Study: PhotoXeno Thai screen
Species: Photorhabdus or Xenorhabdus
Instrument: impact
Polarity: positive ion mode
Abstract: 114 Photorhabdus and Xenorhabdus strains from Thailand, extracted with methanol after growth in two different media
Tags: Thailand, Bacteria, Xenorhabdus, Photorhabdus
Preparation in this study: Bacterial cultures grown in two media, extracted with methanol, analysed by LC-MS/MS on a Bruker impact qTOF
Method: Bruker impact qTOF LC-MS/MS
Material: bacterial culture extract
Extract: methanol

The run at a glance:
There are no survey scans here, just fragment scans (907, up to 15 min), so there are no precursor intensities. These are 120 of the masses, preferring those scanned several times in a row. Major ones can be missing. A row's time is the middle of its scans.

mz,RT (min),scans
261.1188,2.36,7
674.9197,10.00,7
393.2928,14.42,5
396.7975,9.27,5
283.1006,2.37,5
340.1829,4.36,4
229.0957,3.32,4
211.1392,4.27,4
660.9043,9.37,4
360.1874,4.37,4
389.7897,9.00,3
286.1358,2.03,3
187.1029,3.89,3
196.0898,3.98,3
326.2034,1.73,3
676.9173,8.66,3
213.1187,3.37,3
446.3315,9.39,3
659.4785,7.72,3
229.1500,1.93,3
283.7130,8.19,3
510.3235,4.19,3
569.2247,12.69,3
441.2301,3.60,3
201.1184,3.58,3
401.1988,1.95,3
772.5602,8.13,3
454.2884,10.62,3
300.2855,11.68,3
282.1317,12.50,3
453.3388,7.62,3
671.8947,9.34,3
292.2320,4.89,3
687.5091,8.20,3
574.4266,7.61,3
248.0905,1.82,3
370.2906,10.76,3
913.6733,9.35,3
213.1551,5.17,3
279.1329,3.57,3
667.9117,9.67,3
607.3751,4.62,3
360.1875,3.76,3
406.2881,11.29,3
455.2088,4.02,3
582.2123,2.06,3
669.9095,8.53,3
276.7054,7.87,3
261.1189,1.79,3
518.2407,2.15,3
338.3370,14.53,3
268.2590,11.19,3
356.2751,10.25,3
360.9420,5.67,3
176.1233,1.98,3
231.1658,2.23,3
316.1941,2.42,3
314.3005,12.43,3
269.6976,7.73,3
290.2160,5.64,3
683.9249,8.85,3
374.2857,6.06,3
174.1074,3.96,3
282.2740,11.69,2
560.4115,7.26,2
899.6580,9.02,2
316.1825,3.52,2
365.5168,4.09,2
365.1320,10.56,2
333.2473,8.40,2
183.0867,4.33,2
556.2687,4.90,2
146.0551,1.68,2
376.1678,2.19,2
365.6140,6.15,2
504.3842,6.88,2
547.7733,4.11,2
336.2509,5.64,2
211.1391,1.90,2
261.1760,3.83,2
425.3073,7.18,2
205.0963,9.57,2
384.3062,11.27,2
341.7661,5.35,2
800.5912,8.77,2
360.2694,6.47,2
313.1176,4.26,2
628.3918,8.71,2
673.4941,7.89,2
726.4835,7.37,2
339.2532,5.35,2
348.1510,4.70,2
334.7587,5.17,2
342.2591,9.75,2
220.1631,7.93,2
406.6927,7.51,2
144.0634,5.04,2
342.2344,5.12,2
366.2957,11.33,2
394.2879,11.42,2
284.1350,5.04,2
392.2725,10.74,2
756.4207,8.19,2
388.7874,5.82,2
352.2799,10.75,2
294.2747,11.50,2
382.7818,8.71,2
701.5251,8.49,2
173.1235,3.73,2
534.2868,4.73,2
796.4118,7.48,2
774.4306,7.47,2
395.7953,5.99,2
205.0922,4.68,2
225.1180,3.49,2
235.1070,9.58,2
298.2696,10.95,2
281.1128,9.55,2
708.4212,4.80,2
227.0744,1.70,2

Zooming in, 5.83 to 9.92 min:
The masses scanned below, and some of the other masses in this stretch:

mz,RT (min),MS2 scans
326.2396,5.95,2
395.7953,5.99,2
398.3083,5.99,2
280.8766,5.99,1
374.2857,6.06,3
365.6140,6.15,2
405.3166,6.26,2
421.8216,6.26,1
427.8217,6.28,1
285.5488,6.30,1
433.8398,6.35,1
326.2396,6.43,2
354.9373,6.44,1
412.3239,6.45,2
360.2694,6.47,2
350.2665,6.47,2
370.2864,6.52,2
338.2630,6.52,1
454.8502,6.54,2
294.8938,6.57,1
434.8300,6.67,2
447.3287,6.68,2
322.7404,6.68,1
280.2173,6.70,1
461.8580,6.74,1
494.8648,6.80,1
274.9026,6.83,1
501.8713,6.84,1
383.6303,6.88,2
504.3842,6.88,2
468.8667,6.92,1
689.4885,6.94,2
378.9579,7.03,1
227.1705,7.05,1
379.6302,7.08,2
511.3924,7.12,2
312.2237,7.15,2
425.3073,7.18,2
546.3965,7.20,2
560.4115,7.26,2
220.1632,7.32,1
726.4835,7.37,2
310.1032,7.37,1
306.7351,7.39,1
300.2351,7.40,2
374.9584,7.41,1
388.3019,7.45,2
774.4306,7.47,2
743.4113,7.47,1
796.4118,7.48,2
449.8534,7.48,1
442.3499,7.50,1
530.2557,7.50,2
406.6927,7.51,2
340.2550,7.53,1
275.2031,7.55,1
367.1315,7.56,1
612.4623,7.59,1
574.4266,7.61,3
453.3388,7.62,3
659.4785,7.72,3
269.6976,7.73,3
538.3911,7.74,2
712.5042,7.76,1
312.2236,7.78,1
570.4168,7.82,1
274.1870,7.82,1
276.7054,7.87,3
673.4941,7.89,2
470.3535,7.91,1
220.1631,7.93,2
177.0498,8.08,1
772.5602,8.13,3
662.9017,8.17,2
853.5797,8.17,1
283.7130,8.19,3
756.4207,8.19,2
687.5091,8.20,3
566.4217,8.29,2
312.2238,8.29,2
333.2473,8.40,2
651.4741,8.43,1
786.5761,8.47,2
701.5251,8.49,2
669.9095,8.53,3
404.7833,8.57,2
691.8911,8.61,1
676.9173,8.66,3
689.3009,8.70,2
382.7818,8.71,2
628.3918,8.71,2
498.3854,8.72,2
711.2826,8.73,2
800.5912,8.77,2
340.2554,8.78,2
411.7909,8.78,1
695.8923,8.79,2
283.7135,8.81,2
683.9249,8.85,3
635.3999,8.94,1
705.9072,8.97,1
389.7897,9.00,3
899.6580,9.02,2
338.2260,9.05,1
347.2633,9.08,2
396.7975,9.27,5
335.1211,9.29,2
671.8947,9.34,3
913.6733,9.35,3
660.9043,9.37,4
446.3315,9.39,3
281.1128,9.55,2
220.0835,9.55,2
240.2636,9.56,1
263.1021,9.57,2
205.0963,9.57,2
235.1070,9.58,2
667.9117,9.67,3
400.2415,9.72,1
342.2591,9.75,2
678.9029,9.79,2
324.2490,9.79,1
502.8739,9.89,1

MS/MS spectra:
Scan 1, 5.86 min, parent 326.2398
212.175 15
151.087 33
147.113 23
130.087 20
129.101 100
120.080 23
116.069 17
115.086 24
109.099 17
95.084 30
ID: Small ions: 116.069 C5H10NO2+, 115.086 C5H11N2O+. Tentative formulas, best first: C17H32N3O3+, score 0.20.

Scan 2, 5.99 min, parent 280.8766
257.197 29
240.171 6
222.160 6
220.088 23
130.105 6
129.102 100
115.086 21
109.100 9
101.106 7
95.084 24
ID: No confident match or formula.

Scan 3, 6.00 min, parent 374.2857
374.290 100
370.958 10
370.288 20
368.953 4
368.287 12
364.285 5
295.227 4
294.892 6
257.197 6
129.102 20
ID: Not annotated.

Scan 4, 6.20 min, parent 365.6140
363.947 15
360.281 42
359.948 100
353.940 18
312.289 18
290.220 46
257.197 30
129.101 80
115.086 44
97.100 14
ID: Small ions: 115.086 C5H11N2O+, 97.100 C7H13+.

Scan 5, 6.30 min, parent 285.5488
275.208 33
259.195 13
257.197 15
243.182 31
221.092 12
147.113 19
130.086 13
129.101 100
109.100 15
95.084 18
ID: No annotation.

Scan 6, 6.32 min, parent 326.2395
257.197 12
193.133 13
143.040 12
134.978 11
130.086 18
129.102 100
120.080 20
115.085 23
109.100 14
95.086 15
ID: Small ions: 115.085 C5H11N2O+, 95.086 C7H11+.

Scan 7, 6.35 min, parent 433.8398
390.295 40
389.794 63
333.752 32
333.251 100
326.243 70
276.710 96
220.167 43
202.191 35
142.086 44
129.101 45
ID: No annotation.

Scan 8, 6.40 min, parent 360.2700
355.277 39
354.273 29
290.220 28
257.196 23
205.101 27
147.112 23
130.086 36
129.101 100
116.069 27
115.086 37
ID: Small ions: 116.069 C5H10NO2+, 115.086 C5H11N2O+.

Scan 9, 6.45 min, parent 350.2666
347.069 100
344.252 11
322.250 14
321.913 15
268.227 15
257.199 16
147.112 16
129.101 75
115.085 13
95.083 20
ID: Small ions: 115.085 C5H11N2O+.

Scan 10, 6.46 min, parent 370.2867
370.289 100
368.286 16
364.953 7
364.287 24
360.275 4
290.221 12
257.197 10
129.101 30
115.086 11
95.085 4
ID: Small ions: 115.086 C5H11N2O+.

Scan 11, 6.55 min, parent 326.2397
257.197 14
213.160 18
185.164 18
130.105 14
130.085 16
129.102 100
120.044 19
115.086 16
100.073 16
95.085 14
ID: Small ions: 115.086 C5H11N2O+.

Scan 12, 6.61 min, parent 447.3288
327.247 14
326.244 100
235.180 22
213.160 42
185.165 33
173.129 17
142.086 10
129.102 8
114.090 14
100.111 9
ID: Ion C25H43N4O3+, likely [M+H]+ of C25H42N4O3; structure open. Estimated probability 0.87.
Possible structures for C25H42N4O3 [M+H]+ (probability):
  CNC(C(=O)NC(C(=O)N(C)C(C(=O)NCCc1ccccc1)C(C)C)C(C)C)C(C)C (0.45)
  CC(C)C(N)C(=O)N(C)C(C(=O)N(C)C(C(=O)NCCc1ccccc1)C(C)C)C(C)C (in silico) (0.05)
  none of these (0.50)

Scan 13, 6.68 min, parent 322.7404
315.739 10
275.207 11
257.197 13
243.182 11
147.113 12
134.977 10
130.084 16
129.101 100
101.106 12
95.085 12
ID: Small ions: 101.106 C5H13N2+.

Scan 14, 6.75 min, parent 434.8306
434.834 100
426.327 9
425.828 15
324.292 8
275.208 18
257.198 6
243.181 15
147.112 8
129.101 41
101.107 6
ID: Small ions: 101.107 C5H13N2+.

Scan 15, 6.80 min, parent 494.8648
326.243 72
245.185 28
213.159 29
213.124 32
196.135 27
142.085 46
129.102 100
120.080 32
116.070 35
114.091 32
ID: Small ions: 116.070 C5H10NO2+.

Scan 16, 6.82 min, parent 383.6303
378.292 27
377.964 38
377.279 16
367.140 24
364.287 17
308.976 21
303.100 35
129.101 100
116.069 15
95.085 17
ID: Small ions: 116.069 C5H10NO2+.

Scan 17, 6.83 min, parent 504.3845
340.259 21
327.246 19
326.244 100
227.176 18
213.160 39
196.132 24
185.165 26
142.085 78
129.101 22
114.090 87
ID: No annotation.

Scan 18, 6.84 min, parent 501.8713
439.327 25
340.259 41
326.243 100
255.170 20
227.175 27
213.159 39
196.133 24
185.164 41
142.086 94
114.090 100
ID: No annotation.

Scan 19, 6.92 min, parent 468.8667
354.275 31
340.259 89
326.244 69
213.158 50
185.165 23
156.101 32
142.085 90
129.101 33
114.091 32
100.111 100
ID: Small ions: 100.111 C6H14N+.

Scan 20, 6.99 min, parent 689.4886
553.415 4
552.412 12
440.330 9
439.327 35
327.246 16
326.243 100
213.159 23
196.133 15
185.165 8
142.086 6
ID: Ion C37H65N6O6+, likely [M+H]+ of C37H64N6O6; structure open. Estimated probability 0.71.
Possible structures for C37H64N6O6 [M+H]+ (probability):
  CNC(C(=O)NC(C(=O)N(C)C(C(=O)N(C)C(C(=O)N(C)C(C(=O)NCCc1ccc(O)cc1)C(C)C)C(C)C)C(C)C)C(C)C)C(C)C (0.08)
  CNC(C(=O)NC(C(=O)N(C)C(C(=O)N(C)C(C(=O)N(C)C(C(=O)NCC(O)c1ccccc1)C(C)C)C(C)C)C(C)C)C(C)C)C(C)C (0.07)
  CNC(C(=O)NC(C(=O)N(C)C(C(=O)N(C)C(C(=O)N(C)C(C(=O)NCCc1ccccc1O)C(C)C)C(C)C)C(C)C)C(C)C)C(C)C (in silico) (0.05)
  CNC(C(=O)NC(C(=O)N(C)C(C(=O)N(C)C(C(=O)N(C)C(C(=O)NCCc1cccc(O)c1)C(C)C)C(C)C)C(C)C)C(C)C)C(C)C (in silico) (0.03)
  none of these (0.77)

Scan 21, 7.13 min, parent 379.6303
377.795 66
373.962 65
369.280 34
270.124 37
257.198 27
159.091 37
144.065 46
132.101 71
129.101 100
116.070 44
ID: Small ions: 116.070 C5H10NO2+.

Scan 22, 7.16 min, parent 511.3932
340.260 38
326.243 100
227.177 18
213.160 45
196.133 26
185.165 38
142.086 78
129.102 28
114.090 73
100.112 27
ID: Small ions: 100.112 C6H14N+.

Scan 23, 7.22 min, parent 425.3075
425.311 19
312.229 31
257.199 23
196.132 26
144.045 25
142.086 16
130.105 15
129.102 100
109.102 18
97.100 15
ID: Small ions: 109.102 C8H13+, 97.100 C7H13+.

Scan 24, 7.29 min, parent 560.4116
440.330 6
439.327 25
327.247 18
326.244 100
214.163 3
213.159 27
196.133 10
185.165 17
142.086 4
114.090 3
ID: Tentatively CNC(C(=O)NC(C(=O)N(C)C(C(=O)N(C)C(C(=O)NCCc1ccccc1)C(C)C)C(C)C)C(C)C)C(C)C or a related isomer (C31H53N5O4, [M+H]+). Estimated probability 0.55. Likely class: Carboxylic acids and derivatives.

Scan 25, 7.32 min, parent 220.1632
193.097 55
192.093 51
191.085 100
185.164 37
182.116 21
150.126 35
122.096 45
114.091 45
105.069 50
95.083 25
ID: Unassigned.

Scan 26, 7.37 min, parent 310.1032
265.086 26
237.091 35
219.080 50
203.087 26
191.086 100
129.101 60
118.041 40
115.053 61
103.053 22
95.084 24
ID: Unassigned.

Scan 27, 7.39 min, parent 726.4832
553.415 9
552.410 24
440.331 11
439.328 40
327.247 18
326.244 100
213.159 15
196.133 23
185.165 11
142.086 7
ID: Fragments: 213.159 C11H21N2O2+, 196.133 C11H18NO2+. Ion C39H64N7O6+, likely [M+H]+ of C39H63N7O6; structure open. Estimated probability 0.81.
Possible structures for C39H63N7O6 [M+H]+ (probability):
  CNC(C(=O)NC(C(=O)N(C)C(C(=O)N(C)C(C(=O)N(C)C(C(=O)NCC(=O)c1c[nH]c2ccccc12)C(C)C)C(C)C)C(C)C)C(C)C)C(C)C (in silico) (0.15)
  CC(C)C(N)C(=O)N(C)C(C(=O)N(C)C(C(=O)N(C)C(C(=O)N(C)C(C(=O)NCC(=O)c1c[nH]c2ccccc12)C(C)C)C(C)C)C(C)C)C(C)C (in silico) (0.03)
  none of these (0.82)

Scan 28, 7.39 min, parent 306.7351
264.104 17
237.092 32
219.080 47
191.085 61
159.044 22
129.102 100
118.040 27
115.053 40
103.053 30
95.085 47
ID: Unassigned.

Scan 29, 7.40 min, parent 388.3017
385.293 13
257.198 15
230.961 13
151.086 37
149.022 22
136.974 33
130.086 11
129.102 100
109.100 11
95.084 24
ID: Unassigned.

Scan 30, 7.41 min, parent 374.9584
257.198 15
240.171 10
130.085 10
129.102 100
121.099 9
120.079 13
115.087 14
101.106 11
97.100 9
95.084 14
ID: Small ions: 115.087 C5H11N2O+, 101.106 C5H13N2+, 97.100 C7H13+.

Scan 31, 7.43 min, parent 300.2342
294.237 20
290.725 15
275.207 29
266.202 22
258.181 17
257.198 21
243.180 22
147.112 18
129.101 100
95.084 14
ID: Not annotated.

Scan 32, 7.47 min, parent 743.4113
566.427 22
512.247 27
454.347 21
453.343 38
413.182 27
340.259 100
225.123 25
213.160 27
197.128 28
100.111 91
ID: Small ions: 100.111 C6H14N+.

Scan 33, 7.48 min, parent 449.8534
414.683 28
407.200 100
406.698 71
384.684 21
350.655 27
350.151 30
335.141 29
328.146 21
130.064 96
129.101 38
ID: No annotation.

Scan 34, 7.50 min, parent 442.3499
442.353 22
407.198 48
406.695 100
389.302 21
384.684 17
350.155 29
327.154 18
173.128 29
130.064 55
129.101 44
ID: Best ion formula, uncertain: C25H48NO5+. This scan alone may not settle the call. Some main peaks are unassigned, so the spectrum may be mixed.

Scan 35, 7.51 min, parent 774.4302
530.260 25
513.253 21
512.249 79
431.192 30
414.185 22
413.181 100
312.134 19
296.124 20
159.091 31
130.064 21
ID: Ion C38H60N7O10+, likely [M+H]+ of C38H59N7O10; structure open. Estimated probability 0.80.

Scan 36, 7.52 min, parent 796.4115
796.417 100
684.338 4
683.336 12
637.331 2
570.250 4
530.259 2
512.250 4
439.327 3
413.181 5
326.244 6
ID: Elutes with scan 35, and the two masses fit one molecule, C38H59N7O10, as [M+H]+ there and [M+Na]+ here. So this ion is probably C38H59N7NaO10+.

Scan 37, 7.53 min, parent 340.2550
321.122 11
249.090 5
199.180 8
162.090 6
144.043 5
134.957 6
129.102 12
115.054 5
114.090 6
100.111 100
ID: Best ion formula, uncertain: C18H34N3O3+. May be an in-source fragment. Estimated probability 0.75.

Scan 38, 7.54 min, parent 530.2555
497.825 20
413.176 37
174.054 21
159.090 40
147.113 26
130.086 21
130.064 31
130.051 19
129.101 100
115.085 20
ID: Small ions: 115.085 C5H11N2O+.

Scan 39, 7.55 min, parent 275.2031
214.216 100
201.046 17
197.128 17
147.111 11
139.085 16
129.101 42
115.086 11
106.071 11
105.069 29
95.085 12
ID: No confident match or formula.

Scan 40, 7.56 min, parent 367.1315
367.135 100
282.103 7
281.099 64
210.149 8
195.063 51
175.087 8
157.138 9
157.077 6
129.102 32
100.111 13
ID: Small ions: 100.111 C6H14N+.

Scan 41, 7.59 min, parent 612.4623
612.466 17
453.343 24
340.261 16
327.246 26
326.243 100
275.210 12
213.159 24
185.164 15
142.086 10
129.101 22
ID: Not annotated.

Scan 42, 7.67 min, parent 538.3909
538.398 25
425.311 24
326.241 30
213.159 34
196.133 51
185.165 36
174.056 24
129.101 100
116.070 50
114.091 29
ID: Small ions: 116.070 C5H10NO2+.

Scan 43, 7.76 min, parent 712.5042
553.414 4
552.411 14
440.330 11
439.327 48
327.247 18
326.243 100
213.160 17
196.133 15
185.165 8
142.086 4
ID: Peaks explained: 213.160 C11H21N2O2+, 196.133 C11H18NO2+. Tentatively Rhabdopeptide J, CNC(C(=O)NC(C(=O)N(C)C(C(=O)N(C)C(C(=O)N(C)C(C(=O)NCCc1c[nH]c2ccccc12)C(C)C)C(C)C)C(C)C)C(C)C)C(C)C or a related isomer (C39H65N7O5, [M+H]+). Estimated probability 0.51. Likely class: Carboxylic acids and derivatives.
Possible structures for C39H65N7O5 [M+H]+ (probability):
  Rhabdopeptide J, CNC(C(=O)NC(C(=O)N(C)C(C(=O)N(C)C(C(=O)N(C)C(C(=O)NCCc1c[nH]c2ccccc12)C(C)C)C(C)C)C(C)C)C(C)C)C(C)C (0.37)
  CC(C)C(N)C(=O)N(C)C(C(=O)N(C)C(C(=O)N(C)C(C(=O)N(C)C(C(=O)NCCc1c[nH]c2ccccc12)C(C)C)C(C)C)C(C)C)C(C)C (in silico) (0.03)
  none of these (0.60)

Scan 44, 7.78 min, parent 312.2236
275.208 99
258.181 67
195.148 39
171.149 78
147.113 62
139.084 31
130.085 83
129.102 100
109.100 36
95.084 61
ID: No annotation.

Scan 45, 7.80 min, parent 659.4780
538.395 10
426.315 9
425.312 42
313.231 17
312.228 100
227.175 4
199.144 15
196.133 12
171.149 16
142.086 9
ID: Ion C36H63N6O5+, likely [M+H]+ of C36H62N6O5; structure open. Estimated probability 0.99. Likely class: Carboxylic acids and derivatives.
Possible structures for C36H62N6O5 [M+H]+ (probability):
  CC(C)C(N)C(=O)NC(C(=O)N(C)C(C(=O)N(C)C(C(=O)N(C)C(C(=O)NCCc1ccccc1)C(C)C)C(C)C)C(C)C)C(C)C (in silico) (0.08)
  Rhabdopeptide L, CNC(C(=O)NC(C(=O)NC(C(=O)N(C)C(C(=O)N(C)C(C(=O)NCCc1ccccc1)C(C)C)C(C)C)C(C)C)C(C)C)C(C)C (0.05)
  none of these (0.87)

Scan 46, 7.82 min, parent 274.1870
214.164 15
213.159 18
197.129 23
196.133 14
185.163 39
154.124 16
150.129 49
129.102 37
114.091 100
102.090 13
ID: Precursor loses C2H4O2 to 214.164.

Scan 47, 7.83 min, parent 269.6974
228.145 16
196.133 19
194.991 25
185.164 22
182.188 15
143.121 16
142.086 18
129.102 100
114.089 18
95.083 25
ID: No annotation.

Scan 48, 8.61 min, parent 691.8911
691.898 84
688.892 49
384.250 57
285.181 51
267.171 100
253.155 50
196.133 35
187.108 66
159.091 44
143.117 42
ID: Not annotated.

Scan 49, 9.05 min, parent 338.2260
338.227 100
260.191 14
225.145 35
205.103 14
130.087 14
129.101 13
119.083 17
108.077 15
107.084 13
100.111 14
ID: Small ions: 100.111 C6H14N+. Tentative formulas, best first: C14H32N3O6+, score 0.09.

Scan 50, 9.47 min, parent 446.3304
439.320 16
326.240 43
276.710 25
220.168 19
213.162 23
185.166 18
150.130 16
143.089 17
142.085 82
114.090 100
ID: Unknown.

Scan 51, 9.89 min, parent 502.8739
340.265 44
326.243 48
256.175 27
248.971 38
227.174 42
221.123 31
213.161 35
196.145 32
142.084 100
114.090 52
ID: Unassigned.

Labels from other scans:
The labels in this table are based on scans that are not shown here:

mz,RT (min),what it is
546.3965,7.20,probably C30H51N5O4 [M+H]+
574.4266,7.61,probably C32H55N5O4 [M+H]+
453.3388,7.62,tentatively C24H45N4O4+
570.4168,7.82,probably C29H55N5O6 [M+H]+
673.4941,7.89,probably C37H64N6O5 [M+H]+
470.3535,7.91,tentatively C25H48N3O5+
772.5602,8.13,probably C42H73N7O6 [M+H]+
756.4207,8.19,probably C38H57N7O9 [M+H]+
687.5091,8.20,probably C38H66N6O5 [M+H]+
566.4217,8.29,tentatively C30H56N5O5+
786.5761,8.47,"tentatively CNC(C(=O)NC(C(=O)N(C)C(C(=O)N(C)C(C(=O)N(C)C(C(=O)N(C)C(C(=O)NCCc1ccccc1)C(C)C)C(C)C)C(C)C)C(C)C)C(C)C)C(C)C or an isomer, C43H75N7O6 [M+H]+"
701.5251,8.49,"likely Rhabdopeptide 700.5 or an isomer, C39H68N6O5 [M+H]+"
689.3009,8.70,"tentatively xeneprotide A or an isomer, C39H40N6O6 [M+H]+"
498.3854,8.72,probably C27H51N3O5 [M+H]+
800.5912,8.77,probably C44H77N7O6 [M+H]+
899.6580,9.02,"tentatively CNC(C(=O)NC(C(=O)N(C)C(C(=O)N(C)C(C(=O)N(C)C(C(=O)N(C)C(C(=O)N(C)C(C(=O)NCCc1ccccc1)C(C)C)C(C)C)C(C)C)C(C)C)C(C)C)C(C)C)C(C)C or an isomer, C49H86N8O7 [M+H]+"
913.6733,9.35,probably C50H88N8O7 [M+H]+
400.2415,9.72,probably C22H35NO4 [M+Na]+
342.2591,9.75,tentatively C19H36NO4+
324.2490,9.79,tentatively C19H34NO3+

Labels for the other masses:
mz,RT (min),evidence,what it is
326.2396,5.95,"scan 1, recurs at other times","no label (perhaps background, or a peak's tail)"
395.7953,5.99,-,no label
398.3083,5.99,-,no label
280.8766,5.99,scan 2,no label
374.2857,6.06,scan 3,no label
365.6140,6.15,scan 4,no label
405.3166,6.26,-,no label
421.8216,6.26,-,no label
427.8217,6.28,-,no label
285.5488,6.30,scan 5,no label
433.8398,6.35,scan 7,no label
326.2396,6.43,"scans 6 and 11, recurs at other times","no label (perhaps background, or a peak's tail)"
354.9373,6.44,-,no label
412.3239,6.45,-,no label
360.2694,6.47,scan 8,no label
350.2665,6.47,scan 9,no label
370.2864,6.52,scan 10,no label
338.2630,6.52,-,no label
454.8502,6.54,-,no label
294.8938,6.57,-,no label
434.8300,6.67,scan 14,no label
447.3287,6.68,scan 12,probably C25H42N4O3 [M+H]+
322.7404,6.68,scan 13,no label
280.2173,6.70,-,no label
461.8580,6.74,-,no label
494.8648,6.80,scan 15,no label
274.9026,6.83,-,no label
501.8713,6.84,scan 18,no label
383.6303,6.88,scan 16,no label
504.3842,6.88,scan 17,no label
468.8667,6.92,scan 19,no label
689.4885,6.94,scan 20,probably C37H64N6O6 [M+H]+
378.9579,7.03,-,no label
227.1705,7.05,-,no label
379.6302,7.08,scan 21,no label
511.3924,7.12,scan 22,no label
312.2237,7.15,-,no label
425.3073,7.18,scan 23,no label
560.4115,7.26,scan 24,"tentatively CNC(C(=O)NC(C(=O)N(C)C(C(=O)N(C)C(C(=O)NCCc1ccccc1)C(C)C)C(C)C)C(C)C)C(C)C or an isomer, C31H53N5O4 [M+H]+"
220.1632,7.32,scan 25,no label
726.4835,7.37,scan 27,probably C39H63N7O6 [M+H]+
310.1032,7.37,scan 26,no label
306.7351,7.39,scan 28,no label
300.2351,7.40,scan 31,no label
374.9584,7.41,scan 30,no label
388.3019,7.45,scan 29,no label
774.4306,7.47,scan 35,probably C38H59N7O10 [M+H]+
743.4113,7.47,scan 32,no label
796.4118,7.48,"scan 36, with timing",probably [M+Na]+ of the molecule that gives 774.4306 (C38H59N7O10)
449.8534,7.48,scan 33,no label
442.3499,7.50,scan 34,tentatively C25H48NO5+ (the spectrum may be mixed)
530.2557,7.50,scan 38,no label
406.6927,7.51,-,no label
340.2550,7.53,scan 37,tentatively C18H34N3O3+
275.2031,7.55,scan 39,no label
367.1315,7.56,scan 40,no label
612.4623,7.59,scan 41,no label
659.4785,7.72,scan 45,probably C36H62N6O5 [M+H]+
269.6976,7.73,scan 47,no label
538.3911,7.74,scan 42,no label
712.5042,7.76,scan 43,"tentatively Rhabdopeptide J or an isomer, C39H65N7O5 [M+H]+"
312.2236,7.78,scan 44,no label
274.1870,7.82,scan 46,no label
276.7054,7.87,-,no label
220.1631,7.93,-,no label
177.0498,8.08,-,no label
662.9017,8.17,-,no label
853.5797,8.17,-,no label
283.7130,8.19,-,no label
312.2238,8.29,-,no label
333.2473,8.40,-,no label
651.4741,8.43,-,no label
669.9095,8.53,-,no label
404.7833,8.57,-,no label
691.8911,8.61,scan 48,no label
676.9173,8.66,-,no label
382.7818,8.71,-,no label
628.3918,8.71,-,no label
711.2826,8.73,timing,probably [M+Na]+ of the molecule that gives 689.3009 (tentatively xeneprotide A or an isomer)
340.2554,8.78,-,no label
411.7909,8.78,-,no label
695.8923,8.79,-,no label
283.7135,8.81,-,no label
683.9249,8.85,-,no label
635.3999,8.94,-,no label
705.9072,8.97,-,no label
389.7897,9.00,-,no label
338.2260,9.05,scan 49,no label
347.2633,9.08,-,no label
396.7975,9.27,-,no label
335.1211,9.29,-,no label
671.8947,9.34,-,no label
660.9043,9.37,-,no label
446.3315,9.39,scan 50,no label
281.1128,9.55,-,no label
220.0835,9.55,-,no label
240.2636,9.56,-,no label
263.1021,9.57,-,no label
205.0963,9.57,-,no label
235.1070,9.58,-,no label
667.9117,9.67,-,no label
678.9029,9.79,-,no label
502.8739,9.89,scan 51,no label

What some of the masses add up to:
- At 7.47 min, 2 masses probably come from one molecule, C38H59N7O10: 774.4306 [M+H]+ and 796.4118 [M+Na]+.
- At 8.70 min, 2 masses probably come from one molecule, tentatively xeneprotide A or an isomer (C39H40N6O6): 689.3009 [M+H]+ and 711.2826 [M+Na]+.